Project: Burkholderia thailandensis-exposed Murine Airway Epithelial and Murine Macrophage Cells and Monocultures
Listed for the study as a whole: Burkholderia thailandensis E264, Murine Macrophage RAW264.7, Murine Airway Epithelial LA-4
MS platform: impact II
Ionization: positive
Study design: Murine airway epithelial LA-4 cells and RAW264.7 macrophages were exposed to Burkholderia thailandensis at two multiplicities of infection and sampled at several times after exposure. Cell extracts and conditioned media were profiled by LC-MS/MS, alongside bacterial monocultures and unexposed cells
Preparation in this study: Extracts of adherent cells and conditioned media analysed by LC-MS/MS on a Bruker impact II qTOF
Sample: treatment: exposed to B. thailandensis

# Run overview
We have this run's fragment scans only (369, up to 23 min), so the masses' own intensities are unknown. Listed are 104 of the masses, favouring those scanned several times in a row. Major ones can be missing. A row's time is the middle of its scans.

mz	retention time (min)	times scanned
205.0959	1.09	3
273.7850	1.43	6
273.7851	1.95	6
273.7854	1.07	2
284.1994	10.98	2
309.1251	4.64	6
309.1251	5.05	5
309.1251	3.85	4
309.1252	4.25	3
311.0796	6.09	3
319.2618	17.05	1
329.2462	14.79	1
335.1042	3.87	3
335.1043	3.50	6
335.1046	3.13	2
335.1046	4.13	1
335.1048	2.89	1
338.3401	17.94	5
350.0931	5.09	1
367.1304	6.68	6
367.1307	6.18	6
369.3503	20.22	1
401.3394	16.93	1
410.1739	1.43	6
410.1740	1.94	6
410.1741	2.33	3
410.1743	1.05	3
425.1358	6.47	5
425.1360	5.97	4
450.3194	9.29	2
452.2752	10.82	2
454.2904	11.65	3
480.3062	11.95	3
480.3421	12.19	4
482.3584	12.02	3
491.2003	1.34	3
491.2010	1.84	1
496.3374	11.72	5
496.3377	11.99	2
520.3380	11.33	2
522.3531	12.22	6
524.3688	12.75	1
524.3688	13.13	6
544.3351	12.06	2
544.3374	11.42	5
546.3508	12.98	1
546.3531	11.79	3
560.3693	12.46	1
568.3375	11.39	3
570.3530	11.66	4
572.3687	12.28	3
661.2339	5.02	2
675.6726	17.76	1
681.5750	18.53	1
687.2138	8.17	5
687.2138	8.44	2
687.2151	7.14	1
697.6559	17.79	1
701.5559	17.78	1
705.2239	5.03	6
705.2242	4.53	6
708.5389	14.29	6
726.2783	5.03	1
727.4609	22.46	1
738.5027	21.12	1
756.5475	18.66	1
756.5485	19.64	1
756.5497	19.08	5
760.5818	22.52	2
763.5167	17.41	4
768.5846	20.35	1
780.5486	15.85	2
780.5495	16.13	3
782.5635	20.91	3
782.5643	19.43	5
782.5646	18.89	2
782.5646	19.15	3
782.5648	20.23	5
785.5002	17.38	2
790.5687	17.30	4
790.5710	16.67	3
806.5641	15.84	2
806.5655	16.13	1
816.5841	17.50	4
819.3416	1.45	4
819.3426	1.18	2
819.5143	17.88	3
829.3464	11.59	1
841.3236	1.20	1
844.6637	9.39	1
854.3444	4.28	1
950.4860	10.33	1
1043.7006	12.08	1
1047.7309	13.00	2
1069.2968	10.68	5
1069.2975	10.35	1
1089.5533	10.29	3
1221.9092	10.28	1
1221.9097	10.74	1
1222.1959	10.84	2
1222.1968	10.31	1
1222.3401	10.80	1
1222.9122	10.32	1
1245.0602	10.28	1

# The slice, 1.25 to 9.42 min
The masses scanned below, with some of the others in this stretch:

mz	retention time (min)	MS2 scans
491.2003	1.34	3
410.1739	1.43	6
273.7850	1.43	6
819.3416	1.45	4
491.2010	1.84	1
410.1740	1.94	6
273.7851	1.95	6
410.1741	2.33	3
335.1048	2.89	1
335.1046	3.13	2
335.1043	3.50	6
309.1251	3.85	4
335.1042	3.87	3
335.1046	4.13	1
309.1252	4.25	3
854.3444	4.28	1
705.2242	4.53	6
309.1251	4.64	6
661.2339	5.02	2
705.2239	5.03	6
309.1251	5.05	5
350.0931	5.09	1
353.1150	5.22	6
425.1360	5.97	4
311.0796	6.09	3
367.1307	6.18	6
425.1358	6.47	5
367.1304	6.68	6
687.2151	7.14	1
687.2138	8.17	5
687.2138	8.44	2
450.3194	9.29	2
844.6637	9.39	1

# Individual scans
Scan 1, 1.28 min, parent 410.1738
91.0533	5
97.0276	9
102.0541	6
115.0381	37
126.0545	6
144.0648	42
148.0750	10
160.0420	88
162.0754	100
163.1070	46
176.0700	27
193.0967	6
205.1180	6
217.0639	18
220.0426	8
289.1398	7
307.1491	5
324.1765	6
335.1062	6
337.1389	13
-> Probably not a sample metabolite as such: magnesium adduct ion, MgC17H31O8Na+. Confidence 0.53.

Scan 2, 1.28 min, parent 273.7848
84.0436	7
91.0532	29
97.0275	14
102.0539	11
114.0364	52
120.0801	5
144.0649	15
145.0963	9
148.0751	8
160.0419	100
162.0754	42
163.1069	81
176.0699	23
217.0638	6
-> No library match. Formula: undetermined.

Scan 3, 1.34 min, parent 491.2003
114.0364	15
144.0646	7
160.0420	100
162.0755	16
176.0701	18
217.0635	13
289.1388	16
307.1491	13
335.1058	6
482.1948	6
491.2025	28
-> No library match. Formula candidates: C25H35N2O4S2+, score 0.09. Low-mass fragments fit 162.0755 C6H12NO4+, 144.0646 C6H10NO3+.

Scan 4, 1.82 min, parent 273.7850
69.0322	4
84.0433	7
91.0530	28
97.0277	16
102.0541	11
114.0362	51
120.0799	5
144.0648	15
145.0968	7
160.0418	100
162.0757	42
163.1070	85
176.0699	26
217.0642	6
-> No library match. Formula: undetermined.

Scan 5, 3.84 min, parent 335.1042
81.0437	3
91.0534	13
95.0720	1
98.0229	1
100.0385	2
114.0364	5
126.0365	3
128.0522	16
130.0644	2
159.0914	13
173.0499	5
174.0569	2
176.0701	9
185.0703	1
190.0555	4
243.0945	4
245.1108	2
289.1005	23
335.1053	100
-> Composition C16H19N2O4S+; not identified further. Confidence 1.00. Class: Peptidomimetics.
Peaks: 81.0437 C4H5N2+; 91.0534 C7H7+; 98.0229 C4H4NO2+; 100.0385 C4H6NO2+; 114.0364 C5H8NS+; 126.0365 C6H8NS+; 128.0522 C6H10NS+; 130.0644 C9H8N+; 159.0914 C10H11N2+; 174.0569 C7H12NO2S+; 176.0701 C10H10NO2+; 185.0703 C11H9N2O+; 190.0555 C10H10N2S+•; 243.0945 C14H15N2S+ (C2H4O4 lost); 335.1053 C16H19N2O4S+ (precursor)

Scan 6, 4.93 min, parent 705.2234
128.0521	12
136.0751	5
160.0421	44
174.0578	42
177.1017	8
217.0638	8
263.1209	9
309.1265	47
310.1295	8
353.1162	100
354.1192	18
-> Best ion formula, uncertain: C32H41N4O10S2+. Confidence 0.81. Class: Carboxylic acids and derivatives.
Peaks: 128.0521 C6H10NS+; 136.0751 C8H10NO+; 160.0421 C6H10NO2S+; 174.0578 C7H12NO2S+; 177.1017 C10H13N2O+; 217.0638 C16H9O+

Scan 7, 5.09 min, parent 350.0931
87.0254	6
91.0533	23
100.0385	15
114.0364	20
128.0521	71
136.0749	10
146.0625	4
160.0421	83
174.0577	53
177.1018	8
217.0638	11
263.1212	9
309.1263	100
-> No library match. Formula: undetermined. Low-mass fragments fit 136.0749 C8H10NO+, 100.0385 C4H6NO2+, 91.0533 C7H7+.

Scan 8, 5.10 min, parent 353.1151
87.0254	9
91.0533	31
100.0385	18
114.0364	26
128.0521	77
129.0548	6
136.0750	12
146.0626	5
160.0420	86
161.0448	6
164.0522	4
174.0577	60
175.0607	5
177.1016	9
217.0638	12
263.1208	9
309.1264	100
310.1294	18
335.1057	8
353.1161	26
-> Composition C16H21N2O5S+; not identified further. Confidence 1.00.
Peaks: 87.0254 C4H7S+; 91.0533 C7H7+; 100.0385 C4H6NO2+; 114.0364 C5H8NS+; 128.0521 C6H10NS+; 136.0750 C8H10NO+; 146.0626 C6H12NOS+; 160.0420 C6H10NO2S+; 164.0522 C9H10NS+; 174.0577 C7H12NO2S+; 177.1016 C10H13N2O+; 353.1161 C16H21N2O5S+ (precursor)

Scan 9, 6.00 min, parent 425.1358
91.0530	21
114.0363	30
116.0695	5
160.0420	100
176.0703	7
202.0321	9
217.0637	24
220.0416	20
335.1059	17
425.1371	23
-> Tentatively Furbucillin, CC(C)CC(OC(=O)c1ccco1)C(=O)NC1C(=O)N2C1SC(C)(C)C2C(=O)O or a related isomer (C19H24N2O7S, [M+H]+). A better scan would help confirm this. Confidence 0.64.
Peaks: 91.0530 C7H7+; 114.0363 C5H8NS+; 116.0695 C5H10NO2+; 160.0420 C6H10NO2S+; 176.0703 C10H10NO2+; 220.0416 C11H10NO2S+; 425.1371 C19H25N2O7S+ (precursor)

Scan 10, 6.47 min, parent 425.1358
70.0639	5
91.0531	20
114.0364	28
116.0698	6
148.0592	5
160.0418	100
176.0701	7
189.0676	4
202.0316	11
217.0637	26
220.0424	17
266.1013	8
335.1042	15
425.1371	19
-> Tentatively Furbucillin, CC(C)CC(OC(=O)c1ccco1)C(=O)NC1C(=O)N2C1SC(C)(C)C2C(=O)O or a related isomer (C19H24N2O7S, [M+H]+). A better scan would help confirm this. Confidence 0.64.
Peaks: 70.0639 C4H8N+; 91.0531 C7H7+; 114.0364 C5H8NS+; 116.0698 C5H10NO2+; 148.0592 C5H10NO4+; 160.0418 C6H10NO2S+; 176.0701 C10H10NO2+; 189.0676 C7H13N2O2S+; 202.0316 C11H8NOS+; 266.1013 C13H16NO5+; 335.1042 C16H19N2O4S+ (C3H6O3 lost); 425.1371 C19H25N2O7S+ (precursor)

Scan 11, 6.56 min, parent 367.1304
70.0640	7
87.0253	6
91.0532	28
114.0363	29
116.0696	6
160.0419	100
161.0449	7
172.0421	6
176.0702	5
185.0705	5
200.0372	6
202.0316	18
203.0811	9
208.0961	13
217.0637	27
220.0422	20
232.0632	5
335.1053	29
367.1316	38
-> Tentatively COC(=O)C(NC(=O)Cc1ccccc1)C1NC(C(=O)O)C(C)(C)S1 (C17H22N2O5S, [M+H]+). Confidence 0.70.
Peaks: 70.0640 C4H8N+; 87.0253 C4H7S+; 91.0532 C7H7+; 114.0363 C5H8NS+; 116.0696 C5H10NO2+; 160.0419 C6H10NO2S+; 172.0421 C7H10NO2S+; 176.0702 C10H10NO2+; 185.0705 C11H9N2O+; 200.0372 C8H10NO3S+; 202.0316 C11H8NOS+; 203.0811 C11H11N2O2+; 208.0961 C11H14NO3+; 220.0422 C11H10NO2S+; 232.0632 C9H14NO4S+; 367.1316 C17H23N2O5S+ (precursor)
Possible structures for C17H22N2O5S [M+H]+ (probability): COC(=O)C(NC(=O)Cc1ccccc1)C1NC(C(=O)O)C(C)(C)S1, p=0.70; none of these, p=0.30

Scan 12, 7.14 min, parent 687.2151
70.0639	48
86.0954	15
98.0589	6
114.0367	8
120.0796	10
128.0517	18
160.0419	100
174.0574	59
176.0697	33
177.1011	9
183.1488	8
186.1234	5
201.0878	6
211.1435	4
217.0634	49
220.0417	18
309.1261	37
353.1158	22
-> Best ion formula, uncertain: C32H39N4O9S2+. Confidence 0.78.
Peaks: 70.0639 C4H8N+; 86.0954 C5H12N+; 98.0589 C5H8NO+; 114.0367 C5H8NS+; 120.0796 C8H10N+; 128.0517 C6H10NS+; 160.0419 C6H10NO2S+; 174.0574 C7H12NO2S+; 176.0697 C10H10NO2+; 177.1011 C10H13N2O+; 183.1488 C10H19N2O+; 186.1234 C8H16N3O2+; 211.1435 C11H19N2O2+; 220.0417 C11H10NO2S+; 309.1261 C23H17O+; 353.1158 C24H17O3+

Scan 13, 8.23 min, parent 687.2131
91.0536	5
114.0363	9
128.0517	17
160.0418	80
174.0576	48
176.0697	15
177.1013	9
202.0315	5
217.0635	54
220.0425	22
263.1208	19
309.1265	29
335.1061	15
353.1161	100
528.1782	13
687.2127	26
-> Tentatively CC1(C)SC(C(NC(=O)Cc2ccccc2)C(=O)N2C(C(NC(=O)Cc3ccccc3)C(=O)O)SC(C)(C)C2C(=O)O)NC1C(=O)O or a related isomer (C32H38N4O9S2, [M+H]+). Confidence 0.52.
Peaks: 91.0536 C7H7+; 114.0363 C5H8NS+; 128.0517 C6H10NS+; 160.0418 C6H10NO2S+; 174.0576 C7H12NO2S+; 176.0697 C10H10NO2+; 177.1013 C10H13N2O+; 202.0315 C11H8NOS+; 335.1061 C12H19N2O9+; 353.1161 C24H17O3+; 687.2127 C32H39N4O9S2+ (precursor)

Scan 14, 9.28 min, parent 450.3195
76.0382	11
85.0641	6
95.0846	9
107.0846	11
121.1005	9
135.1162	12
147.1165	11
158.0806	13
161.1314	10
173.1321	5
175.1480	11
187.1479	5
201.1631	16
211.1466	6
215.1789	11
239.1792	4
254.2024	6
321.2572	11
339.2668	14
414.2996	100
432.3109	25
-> Composition C26H44NO5+; not identified further.

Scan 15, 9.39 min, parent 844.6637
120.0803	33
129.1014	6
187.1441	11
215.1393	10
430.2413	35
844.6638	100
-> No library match. Formula: undetermined. Low-mass fragments fit 129.1014 C6H13N2O+, 120.0803 C8H10N+.

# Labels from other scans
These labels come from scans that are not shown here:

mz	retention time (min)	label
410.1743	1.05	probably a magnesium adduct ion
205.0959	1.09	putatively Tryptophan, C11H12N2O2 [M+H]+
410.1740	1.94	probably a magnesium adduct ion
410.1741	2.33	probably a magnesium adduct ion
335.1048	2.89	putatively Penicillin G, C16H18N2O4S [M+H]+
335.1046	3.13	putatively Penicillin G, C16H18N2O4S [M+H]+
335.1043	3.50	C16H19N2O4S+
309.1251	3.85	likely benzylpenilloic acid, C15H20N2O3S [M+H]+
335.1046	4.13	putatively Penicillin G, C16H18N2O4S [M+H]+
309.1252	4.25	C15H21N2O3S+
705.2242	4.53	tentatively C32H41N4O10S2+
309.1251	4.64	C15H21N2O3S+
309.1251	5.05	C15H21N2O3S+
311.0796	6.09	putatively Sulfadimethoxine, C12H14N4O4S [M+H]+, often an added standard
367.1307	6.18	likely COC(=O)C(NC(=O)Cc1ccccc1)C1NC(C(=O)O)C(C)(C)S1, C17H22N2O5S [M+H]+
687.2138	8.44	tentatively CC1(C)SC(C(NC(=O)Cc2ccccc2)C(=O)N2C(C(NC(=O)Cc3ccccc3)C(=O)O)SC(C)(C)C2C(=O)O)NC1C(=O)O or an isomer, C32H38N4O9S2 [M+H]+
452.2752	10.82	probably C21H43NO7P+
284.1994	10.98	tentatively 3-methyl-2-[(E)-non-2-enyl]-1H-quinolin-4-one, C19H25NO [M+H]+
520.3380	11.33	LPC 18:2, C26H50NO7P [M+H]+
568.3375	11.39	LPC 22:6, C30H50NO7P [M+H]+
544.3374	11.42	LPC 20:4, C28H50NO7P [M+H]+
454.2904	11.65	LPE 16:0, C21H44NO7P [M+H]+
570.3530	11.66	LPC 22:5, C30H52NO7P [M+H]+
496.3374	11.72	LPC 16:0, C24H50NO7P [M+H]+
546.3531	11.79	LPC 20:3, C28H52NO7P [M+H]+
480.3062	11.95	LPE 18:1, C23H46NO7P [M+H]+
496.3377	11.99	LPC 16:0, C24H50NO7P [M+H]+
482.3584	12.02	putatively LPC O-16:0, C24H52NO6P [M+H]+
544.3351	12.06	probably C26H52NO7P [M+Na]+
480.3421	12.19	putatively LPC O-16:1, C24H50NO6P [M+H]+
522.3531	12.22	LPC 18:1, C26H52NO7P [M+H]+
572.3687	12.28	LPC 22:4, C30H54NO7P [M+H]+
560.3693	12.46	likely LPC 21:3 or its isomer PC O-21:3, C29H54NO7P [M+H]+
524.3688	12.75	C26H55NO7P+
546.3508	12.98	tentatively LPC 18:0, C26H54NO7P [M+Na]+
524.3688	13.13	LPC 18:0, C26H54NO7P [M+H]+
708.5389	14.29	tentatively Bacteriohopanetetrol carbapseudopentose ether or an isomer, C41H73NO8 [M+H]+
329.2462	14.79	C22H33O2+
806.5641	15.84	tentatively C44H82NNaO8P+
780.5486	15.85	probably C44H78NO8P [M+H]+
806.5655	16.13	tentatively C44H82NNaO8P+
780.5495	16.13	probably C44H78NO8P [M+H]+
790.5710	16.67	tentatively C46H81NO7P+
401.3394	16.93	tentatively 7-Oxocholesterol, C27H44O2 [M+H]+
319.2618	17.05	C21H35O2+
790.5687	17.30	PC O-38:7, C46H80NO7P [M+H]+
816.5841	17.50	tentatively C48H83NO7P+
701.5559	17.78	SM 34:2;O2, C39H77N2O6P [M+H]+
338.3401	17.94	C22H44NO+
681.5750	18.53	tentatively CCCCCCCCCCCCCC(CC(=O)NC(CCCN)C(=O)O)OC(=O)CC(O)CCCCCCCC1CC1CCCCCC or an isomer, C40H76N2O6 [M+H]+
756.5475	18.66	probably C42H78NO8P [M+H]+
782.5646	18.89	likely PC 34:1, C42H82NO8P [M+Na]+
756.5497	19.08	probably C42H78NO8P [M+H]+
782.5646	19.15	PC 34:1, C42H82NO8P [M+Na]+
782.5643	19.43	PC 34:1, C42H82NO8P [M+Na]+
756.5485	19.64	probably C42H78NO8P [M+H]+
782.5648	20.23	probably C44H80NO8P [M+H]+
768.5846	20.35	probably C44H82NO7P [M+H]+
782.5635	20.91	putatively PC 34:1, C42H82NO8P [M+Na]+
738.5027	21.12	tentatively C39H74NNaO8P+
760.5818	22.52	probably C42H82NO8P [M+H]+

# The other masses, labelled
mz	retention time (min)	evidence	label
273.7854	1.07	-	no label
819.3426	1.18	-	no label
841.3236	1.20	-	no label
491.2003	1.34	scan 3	no label
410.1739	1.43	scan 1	probably a magnesium adduct ion
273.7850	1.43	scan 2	no label
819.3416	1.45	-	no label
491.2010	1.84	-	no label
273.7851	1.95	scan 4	no label
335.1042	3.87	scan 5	C16H19N2O4S+
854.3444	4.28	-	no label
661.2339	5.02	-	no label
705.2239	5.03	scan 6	tentatively C32H41N4O10S2+
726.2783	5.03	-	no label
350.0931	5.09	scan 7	no label
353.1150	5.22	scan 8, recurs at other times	C16H21N2O5S+ (perhaps background, or a peak's tail)
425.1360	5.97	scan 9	tentatively Furbucillin or an isomer, C19H24N2O7S [M+H]+
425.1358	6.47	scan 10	tentatively Furbucillin or an isomer, C19H24N2O7S [M+H]+
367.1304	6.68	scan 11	tentatively COC(=O)C(NC(=O)Cc1ccccc1)C1NC(C(=O)O)C(C)(C)S1, C17H22N2O5S [M+H]+
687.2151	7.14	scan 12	tentatively C32H39N4O9S2+
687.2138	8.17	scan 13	tentatively CC1(C)SC(C(NC(=O)Cc2ccccc2)C(=O)N2C(C(NC(=O)Cc3ccccc3)C(=O)O)SC(C)(C)C2C(=O)O)NC1C(=O)O or an isomer, C32H38N4O9S2 [M+H]+
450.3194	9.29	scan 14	probably C26H44NO5+
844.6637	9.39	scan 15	no label
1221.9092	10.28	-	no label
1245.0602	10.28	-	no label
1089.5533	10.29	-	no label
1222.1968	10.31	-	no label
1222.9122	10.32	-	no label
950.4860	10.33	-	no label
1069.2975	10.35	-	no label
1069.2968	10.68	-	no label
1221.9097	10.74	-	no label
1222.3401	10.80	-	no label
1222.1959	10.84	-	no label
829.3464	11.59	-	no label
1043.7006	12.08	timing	probably [2M+H]+ of the molecule that gives 544.3351 (C26H52NO7P)
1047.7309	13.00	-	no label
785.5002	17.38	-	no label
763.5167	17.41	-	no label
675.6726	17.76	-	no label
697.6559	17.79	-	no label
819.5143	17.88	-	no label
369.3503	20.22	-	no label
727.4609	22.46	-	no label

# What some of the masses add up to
- At 12.06 min, 2 masses probably come from one molecule, C26H52NO7P: 544.3351 [M+Na]+ and 1043.7006 [2M+H]+.